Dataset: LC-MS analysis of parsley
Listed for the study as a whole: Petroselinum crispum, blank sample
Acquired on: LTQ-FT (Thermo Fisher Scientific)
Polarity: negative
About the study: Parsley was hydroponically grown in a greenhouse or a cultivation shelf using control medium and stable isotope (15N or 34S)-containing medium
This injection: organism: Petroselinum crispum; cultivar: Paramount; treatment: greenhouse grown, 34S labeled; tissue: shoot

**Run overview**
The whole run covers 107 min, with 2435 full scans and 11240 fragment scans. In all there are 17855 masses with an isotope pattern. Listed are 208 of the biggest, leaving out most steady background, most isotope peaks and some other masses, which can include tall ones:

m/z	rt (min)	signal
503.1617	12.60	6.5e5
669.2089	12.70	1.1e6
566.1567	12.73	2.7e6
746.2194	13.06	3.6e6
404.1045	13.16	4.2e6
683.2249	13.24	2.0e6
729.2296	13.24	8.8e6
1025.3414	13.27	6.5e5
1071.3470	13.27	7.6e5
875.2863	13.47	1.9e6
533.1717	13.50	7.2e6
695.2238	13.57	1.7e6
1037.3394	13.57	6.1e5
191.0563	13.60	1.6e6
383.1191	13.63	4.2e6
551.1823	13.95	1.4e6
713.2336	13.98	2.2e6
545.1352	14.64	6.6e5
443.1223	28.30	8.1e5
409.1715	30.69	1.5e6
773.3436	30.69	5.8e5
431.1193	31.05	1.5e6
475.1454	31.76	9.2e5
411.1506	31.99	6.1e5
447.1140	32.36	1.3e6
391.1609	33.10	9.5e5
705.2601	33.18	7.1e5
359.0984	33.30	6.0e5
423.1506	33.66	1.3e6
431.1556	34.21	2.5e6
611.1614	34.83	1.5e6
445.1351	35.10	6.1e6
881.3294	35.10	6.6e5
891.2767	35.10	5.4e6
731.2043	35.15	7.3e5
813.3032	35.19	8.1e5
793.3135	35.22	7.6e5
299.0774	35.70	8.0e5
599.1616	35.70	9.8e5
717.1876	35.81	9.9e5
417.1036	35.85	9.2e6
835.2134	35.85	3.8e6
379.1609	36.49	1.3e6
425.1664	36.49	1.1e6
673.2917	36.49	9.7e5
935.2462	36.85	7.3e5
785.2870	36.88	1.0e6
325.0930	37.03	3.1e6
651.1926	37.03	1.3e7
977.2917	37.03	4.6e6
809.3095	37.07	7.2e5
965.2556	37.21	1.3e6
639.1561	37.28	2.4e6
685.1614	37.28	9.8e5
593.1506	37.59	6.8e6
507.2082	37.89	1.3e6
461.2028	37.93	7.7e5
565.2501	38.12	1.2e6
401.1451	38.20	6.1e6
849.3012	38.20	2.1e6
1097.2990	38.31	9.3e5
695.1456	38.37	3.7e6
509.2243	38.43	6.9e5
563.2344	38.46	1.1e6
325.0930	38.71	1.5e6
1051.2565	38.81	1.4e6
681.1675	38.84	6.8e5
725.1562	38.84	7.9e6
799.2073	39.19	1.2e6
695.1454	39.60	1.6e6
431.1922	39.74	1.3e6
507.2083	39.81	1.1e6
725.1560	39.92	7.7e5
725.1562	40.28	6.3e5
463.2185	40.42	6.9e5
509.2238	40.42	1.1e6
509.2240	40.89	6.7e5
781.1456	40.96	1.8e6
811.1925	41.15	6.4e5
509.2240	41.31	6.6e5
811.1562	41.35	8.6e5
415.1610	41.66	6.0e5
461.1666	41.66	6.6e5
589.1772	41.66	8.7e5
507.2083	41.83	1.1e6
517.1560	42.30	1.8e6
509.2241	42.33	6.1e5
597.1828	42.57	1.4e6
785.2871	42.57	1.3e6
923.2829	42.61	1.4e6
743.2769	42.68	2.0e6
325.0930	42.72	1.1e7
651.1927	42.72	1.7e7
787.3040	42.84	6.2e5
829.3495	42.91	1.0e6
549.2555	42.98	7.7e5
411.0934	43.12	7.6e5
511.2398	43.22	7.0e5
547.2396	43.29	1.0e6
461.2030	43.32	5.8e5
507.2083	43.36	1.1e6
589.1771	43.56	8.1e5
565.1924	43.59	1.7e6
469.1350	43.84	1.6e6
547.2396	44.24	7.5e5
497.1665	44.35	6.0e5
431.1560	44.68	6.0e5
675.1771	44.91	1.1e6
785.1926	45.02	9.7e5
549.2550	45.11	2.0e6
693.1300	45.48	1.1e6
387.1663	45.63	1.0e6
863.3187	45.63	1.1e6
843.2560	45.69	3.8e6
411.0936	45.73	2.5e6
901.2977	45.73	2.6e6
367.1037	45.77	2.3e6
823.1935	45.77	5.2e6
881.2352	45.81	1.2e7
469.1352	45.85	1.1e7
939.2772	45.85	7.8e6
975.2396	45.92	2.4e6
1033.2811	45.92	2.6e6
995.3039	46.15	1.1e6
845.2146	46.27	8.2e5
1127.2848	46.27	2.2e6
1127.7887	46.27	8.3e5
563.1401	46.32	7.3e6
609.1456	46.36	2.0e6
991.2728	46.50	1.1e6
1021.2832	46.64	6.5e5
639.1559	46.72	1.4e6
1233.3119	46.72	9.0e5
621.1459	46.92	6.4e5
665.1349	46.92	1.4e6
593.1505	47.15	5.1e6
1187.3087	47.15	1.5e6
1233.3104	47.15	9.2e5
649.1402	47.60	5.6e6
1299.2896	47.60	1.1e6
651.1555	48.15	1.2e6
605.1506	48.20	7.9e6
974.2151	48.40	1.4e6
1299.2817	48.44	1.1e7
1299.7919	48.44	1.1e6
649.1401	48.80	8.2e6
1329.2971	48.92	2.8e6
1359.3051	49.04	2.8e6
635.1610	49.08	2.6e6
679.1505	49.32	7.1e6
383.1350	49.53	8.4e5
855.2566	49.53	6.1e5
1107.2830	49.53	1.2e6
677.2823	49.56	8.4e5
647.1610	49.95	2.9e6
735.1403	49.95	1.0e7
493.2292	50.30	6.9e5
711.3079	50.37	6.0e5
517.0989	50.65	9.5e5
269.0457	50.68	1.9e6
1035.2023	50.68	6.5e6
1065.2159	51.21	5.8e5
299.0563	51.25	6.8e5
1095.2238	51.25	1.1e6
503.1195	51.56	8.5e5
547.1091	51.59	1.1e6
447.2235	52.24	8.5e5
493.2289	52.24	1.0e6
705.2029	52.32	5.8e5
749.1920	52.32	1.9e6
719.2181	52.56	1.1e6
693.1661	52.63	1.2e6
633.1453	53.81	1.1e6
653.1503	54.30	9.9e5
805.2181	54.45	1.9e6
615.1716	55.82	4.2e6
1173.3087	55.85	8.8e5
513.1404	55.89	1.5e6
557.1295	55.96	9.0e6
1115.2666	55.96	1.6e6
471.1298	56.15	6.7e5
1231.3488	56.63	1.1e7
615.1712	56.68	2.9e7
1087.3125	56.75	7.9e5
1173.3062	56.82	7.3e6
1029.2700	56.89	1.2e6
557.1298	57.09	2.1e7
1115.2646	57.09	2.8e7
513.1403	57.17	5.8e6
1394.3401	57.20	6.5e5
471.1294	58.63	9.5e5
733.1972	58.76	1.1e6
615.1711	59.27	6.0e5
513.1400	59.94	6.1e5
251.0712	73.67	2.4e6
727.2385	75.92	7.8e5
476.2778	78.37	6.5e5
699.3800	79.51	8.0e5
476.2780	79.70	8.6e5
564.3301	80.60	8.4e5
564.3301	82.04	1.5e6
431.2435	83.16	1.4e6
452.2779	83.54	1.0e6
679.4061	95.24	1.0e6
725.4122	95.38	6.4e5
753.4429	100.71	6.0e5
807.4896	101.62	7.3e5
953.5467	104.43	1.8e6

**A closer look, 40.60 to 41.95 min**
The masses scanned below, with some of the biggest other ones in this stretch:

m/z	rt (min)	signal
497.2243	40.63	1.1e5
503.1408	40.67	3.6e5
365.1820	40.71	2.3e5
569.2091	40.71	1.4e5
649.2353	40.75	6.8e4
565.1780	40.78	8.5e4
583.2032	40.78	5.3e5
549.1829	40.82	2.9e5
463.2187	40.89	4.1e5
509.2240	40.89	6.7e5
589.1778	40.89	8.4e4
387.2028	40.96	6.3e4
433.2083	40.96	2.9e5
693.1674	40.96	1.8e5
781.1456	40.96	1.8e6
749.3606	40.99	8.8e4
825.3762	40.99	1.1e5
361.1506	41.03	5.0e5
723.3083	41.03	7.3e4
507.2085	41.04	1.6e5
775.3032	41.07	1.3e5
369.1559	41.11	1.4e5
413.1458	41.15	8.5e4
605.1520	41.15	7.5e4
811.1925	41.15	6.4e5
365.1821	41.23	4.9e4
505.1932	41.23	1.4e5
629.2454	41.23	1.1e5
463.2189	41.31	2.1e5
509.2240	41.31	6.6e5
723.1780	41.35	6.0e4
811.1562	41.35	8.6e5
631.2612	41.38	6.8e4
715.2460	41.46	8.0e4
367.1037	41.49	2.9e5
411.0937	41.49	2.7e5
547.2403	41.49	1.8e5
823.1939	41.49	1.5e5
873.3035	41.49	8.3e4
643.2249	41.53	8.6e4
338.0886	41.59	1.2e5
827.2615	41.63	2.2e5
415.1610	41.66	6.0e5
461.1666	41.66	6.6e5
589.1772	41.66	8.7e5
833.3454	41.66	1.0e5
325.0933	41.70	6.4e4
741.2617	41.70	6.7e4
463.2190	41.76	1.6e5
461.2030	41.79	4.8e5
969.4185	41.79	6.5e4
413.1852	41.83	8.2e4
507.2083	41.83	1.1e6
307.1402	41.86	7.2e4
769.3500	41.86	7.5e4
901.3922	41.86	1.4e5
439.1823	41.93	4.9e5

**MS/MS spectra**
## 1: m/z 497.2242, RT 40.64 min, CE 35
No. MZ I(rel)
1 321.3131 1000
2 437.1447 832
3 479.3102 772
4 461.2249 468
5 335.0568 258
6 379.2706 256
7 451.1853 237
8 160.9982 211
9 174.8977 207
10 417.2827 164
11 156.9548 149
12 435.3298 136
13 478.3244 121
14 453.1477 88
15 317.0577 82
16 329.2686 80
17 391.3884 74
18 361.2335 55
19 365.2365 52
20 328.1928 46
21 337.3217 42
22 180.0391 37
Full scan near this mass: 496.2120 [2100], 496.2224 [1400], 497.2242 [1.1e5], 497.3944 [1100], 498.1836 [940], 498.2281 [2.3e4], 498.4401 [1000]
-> Ion formula probably C21H37O13-. This scan alone may not settle the call. Much of the strong signal is not assigned to this ion.

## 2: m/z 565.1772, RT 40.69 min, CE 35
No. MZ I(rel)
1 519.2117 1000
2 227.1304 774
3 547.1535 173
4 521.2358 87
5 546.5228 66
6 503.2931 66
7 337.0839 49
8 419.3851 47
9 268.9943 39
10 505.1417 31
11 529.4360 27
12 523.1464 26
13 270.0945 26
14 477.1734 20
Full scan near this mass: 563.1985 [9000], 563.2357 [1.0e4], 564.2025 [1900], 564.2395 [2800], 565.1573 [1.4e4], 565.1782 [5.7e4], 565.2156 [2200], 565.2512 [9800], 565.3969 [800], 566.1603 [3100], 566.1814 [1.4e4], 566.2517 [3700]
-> Ion formula probably C23H33O16-. This scan alone may not settle the call. Much of the strong signal is not assigned to this ion.

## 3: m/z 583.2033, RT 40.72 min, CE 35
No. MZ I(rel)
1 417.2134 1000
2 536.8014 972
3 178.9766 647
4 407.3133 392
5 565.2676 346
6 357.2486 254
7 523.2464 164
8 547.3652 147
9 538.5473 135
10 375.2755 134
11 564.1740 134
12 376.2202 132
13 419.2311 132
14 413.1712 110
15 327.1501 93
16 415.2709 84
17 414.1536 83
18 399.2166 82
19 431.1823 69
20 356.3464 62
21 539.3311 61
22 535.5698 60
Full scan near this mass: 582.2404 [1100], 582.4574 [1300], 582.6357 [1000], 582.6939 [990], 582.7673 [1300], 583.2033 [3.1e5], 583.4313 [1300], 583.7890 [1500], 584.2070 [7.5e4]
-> Ion formula probably C27H35O14-. This scan alone may not settle the call. Much of the strong signal is not assigned to this ion.

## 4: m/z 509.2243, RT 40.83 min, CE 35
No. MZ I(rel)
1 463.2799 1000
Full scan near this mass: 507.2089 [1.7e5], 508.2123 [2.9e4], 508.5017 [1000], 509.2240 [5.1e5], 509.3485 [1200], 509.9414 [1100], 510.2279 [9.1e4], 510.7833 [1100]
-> Ion formula probably C22H37O13-. Another ion of the same compound would help confirm this. Much of the strong signal is not assigned to this ion.

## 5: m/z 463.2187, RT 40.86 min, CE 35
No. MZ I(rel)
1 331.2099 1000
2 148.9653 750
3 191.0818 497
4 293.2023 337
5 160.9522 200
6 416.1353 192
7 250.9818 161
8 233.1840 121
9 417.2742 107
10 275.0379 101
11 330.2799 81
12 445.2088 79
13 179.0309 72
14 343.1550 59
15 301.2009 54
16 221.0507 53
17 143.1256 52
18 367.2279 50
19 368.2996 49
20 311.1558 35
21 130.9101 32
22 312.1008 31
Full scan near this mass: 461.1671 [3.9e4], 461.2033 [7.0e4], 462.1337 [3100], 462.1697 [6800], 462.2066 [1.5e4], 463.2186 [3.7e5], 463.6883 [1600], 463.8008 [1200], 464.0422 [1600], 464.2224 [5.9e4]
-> Ion formula probably C21H35O11-. This scan alone may not settle the call. Much of the strong signal is not assigned to this ion.

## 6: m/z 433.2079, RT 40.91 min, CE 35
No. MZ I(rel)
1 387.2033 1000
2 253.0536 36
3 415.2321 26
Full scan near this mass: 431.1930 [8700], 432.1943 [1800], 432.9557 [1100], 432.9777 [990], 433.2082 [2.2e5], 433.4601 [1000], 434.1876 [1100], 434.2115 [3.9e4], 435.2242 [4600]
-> The ion is C20H33O10-. Confidence 0.93.
Peak formulas, by exact mass: 387.2033 = C19H31O8- (CH2O2 lost)

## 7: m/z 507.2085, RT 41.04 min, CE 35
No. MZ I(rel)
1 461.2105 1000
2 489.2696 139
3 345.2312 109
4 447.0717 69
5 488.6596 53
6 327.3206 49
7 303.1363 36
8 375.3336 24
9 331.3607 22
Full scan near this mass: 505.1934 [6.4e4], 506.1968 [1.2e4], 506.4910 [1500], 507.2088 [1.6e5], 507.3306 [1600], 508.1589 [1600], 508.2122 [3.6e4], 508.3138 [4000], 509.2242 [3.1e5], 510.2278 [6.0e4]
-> Ion formula probably C22H35O13-.

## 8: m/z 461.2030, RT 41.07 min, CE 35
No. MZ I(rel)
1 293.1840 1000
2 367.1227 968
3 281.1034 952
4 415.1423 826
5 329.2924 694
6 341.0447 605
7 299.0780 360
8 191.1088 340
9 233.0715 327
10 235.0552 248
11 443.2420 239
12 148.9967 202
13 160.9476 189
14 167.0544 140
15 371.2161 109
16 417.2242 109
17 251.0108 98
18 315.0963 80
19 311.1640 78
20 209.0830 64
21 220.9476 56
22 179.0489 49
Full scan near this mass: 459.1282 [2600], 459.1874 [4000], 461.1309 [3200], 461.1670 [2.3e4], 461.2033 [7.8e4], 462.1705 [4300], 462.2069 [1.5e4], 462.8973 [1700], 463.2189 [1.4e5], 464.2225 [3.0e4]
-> Ion formula probably C21H33O11-. This scan alone may not settle the call.

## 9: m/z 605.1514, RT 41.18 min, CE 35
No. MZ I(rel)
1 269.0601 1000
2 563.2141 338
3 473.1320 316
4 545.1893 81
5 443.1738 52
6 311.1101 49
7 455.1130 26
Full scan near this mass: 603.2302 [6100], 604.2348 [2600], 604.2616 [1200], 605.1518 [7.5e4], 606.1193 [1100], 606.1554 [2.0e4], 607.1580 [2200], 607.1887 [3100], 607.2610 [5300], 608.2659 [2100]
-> Ion formula probably C28H29O15-. Confidence 0.78.
Peak formulas, by exact mass: 473.1320 = C20H25O13- (C8H4O2 lost)

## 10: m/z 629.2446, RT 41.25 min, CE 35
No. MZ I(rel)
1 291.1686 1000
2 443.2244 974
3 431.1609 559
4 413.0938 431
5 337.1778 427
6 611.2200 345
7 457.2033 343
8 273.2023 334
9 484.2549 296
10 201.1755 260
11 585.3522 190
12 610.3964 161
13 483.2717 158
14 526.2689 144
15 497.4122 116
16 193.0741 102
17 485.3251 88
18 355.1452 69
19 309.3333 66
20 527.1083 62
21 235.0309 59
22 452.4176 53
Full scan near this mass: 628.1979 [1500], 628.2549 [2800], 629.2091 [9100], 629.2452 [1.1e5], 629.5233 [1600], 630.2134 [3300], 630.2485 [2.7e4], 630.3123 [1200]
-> Ion formula probably C29H41O15-. This scan alone may not settle the call. Much of the strong signal is not assigned to this ion.

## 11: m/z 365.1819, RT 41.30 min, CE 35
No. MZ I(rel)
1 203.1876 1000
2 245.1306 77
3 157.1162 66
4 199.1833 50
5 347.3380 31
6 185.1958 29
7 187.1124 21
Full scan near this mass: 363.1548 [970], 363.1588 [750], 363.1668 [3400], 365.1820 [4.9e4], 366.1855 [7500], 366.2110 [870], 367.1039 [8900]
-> Formula candidates: C17H25N4O5- 0.15. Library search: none.

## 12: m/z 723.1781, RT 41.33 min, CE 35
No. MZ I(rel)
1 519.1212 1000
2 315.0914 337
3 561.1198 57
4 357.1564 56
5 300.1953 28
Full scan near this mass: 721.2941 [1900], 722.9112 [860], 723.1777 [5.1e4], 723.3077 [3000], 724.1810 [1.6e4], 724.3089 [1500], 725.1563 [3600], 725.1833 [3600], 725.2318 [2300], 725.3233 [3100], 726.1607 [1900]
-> Ion formula probably C32H35O19-. Confidence 0.61.
Peak formulas, by exact mass: 519.1212 = C17H27O18-; 357.1564 = C17H25O8-

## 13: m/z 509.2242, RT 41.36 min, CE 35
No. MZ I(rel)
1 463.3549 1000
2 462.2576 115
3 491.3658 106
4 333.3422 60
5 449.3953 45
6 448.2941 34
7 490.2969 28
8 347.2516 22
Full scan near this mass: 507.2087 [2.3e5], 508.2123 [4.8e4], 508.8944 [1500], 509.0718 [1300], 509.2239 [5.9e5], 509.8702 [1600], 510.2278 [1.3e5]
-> Ion formula probably C22H37O13-. Another ion of the same compound would help confirm this. Much of the strong signal is not assigned to this ion.

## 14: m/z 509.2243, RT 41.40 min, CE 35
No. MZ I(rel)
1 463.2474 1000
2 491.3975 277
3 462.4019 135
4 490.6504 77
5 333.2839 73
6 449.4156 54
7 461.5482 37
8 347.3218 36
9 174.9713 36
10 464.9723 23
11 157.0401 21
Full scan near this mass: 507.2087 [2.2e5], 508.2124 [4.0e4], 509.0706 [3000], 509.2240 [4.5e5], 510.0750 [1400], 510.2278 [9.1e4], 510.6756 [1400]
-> Ion formula probably C22H37O13-. Another ion of the same compound would help confirm this. Much of the strong signal is not assigned to this ion.

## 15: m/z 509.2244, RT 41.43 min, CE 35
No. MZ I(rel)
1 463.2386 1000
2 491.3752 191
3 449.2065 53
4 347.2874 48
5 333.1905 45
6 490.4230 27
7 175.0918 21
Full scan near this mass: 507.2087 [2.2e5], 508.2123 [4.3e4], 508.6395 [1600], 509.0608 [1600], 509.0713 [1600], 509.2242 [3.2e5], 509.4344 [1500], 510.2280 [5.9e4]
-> Ion formula probably C22H37O13-. Another ion of the same compound would help confirm this. Much of the strong signal is not assigned to this ion.

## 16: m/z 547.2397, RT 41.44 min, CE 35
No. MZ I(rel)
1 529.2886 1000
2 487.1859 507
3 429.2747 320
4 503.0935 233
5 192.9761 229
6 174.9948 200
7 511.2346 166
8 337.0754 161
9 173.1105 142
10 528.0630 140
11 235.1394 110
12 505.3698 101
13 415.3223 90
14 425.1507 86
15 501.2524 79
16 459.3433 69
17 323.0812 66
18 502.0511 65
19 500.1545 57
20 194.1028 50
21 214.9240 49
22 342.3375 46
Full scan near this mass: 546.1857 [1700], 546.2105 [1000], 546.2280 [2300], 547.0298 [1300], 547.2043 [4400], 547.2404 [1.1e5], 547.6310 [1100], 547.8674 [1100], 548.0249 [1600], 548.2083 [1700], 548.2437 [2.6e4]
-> Ion formula probably C25H39O13-. This scan alone may not settle the call. Much of the strong signal is not assigned to this ion.

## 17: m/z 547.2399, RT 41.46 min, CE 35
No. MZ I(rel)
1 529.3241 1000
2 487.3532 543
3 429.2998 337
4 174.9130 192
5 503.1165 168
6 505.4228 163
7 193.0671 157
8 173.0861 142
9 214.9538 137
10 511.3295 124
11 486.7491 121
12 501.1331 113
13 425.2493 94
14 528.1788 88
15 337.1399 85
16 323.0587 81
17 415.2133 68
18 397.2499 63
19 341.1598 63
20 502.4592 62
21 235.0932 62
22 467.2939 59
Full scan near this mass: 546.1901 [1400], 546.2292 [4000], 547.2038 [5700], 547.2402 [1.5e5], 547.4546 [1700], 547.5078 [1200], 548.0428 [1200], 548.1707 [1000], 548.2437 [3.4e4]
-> Ion formula probably C25H39O13-. This scan alone may not settle the call. Much of the strong signal is not assigned to this ion.

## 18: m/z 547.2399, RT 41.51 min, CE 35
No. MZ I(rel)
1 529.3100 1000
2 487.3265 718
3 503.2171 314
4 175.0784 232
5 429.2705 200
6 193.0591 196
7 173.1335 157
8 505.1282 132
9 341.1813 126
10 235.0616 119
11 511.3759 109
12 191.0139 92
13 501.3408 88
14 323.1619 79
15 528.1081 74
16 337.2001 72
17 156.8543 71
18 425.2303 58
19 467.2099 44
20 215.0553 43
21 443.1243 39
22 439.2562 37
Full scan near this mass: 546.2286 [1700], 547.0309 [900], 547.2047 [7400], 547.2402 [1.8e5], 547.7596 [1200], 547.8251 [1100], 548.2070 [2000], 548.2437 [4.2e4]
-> Ion formula probably C25H39O13-. This scan alone may not settle the call. Much of the strong signal is not assigned to this ion.

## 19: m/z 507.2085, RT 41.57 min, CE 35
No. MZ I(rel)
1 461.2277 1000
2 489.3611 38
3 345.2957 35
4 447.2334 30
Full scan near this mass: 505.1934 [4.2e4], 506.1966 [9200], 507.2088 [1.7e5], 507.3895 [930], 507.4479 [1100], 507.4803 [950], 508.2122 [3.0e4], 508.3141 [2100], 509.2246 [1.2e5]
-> Ion formula probably C22H35O13-. This scan alone may not settle the call. Much of the strong signal is not assigned to this ion.

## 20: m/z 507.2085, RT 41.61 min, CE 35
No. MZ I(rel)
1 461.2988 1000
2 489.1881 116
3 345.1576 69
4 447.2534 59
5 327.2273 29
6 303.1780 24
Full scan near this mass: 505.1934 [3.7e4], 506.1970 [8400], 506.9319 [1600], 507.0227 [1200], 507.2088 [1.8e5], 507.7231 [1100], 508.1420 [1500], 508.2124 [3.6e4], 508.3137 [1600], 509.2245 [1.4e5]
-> Ion formula probably C22H35O13-. This scan alone may not settle the call. Much of the strong signal is not assigned to this ion.

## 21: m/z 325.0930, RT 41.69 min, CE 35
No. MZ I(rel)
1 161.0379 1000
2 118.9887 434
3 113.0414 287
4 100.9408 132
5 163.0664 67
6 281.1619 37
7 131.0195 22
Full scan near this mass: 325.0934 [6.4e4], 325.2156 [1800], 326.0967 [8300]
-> Ion formula probably C15H17O8-. This scan alone may not settle the call. Much of the strong signal is not assigned to this ion.

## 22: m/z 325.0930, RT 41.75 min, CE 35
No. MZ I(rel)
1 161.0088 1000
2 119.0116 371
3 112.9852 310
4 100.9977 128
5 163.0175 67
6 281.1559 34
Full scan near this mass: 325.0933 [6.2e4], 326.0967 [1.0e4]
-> Ion formula probably C15H17O8-. This scan alone may not settle the call. Confidence 0.74.
Peak formulas, by exact mass: 161.0088 = C5H5O6- (C10H12O2 lost)

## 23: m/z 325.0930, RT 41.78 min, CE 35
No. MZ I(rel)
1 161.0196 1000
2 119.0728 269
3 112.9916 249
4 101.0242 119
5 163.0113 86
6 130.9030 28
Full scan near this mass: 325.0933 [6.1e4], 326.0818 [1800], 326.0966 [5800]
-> Ion formula probably C15H17O8-. This scan alone may not settle the call. Much of the strong signal is not assigned to this ion.

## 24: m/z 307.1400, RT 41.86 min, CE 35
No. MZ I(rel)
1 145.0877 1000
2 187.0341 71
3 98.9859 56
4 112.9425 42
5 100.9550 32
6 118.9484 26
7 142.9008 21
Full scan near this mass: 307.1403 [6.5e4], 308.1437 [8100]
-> Ion formula probably C13H23O8-. This scan alone may not settle the call. Confidence 0.73.
Peak formulas, by exact mass: 145.0877 = C7H13O3- (C6H10O5 lost)

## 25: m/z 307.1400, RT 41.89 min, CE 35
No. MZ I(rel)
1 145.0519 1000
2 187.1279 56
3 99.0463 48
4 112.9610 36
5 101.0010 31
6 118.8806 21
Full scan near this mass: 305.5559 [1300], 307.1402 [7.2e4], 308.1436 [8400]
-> Ion formula probably C13H23O8-. This scan alone may not settle the call.

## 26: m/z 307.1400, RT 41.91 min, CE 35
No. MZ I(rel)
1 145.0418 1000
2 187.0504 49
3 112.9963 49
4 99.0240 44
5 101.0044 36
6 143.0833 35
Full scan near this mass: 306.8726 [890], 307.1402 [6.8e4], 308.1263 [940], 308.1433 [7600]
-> Ion formula probably C13H23O8-. This scan alone may not settle the call. Much of the strong signal is not assigned to this ion.

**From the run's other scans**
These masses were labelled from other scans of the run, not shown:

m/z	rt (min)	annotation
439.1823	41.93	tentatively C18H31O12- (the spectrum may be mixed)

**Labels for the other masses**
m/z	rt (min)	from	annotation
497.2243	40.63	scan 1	tentatively C21H37O13- (the spectrum may be mixed)
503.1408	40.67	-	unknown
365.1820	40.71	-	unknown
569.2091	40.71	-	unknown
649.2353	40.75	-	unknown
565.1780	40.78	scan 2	tentatively C23H33O16- (the spectrum may be mixed)
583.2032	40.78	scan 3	tentatively C27H35O14- (the spectrum may be mixed)
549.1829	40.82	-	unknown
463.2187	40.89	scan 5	tentatively C21H35O11- (the spectrum may be mixed)
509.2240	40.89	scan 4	tentatively C22H37O13- (the spectrum may be mixed)
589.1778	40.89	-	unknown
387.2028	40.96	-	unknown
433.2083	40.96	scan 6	C20H33O10-
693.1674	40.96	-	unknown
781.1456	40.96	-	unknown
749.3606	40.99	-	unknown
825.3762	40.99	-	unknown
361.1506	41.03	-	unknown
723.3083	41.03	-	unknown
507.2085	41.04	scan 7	tentatively C22H35O13-
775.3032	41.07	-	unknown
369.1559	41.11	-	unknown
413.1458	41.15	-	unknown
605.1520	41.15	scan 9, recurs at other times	tentatively C28H29O15- (perhaps background, or a peak's tail)
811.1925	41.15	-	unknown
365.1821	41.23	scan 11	unknown
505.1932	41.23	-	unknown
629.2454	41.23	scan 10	tentatively C29H41O15- (the spectrum may be mixed)
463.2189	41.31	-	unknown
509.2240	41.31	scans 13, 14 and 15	tentatively C22H37O13- (the spectrum may be mixed)
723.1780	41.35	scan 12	tentatively C32H35O19-
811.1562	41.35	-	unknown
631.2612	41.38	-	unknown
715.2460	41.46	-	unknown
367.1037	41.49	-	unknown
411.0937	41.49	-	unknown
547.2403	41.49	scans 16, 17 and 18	tentatively C25H39O13- (the spectrum may be mixed)
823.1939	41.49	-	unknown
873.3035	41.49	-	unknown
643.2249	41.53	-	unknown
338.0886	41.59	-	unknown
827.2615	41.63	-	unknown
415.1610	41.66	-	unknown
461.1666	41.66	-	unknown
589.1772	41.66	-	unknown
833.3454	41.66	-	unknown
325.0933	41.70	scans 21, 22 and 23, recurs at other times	tentatively C15H17O8- (the spectrum may be mixed) (perhaps background, or a peak's tail)
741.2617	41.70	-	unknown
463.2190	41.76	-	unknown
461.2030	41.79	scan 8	tentatively C21H33O11-
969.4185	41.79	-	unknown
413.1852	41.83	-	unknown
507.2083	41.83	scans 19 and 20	tentatively C22H35O13- (the spectrum may be mixed)
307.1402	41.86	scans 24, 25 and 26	tentatively C13H23O8-
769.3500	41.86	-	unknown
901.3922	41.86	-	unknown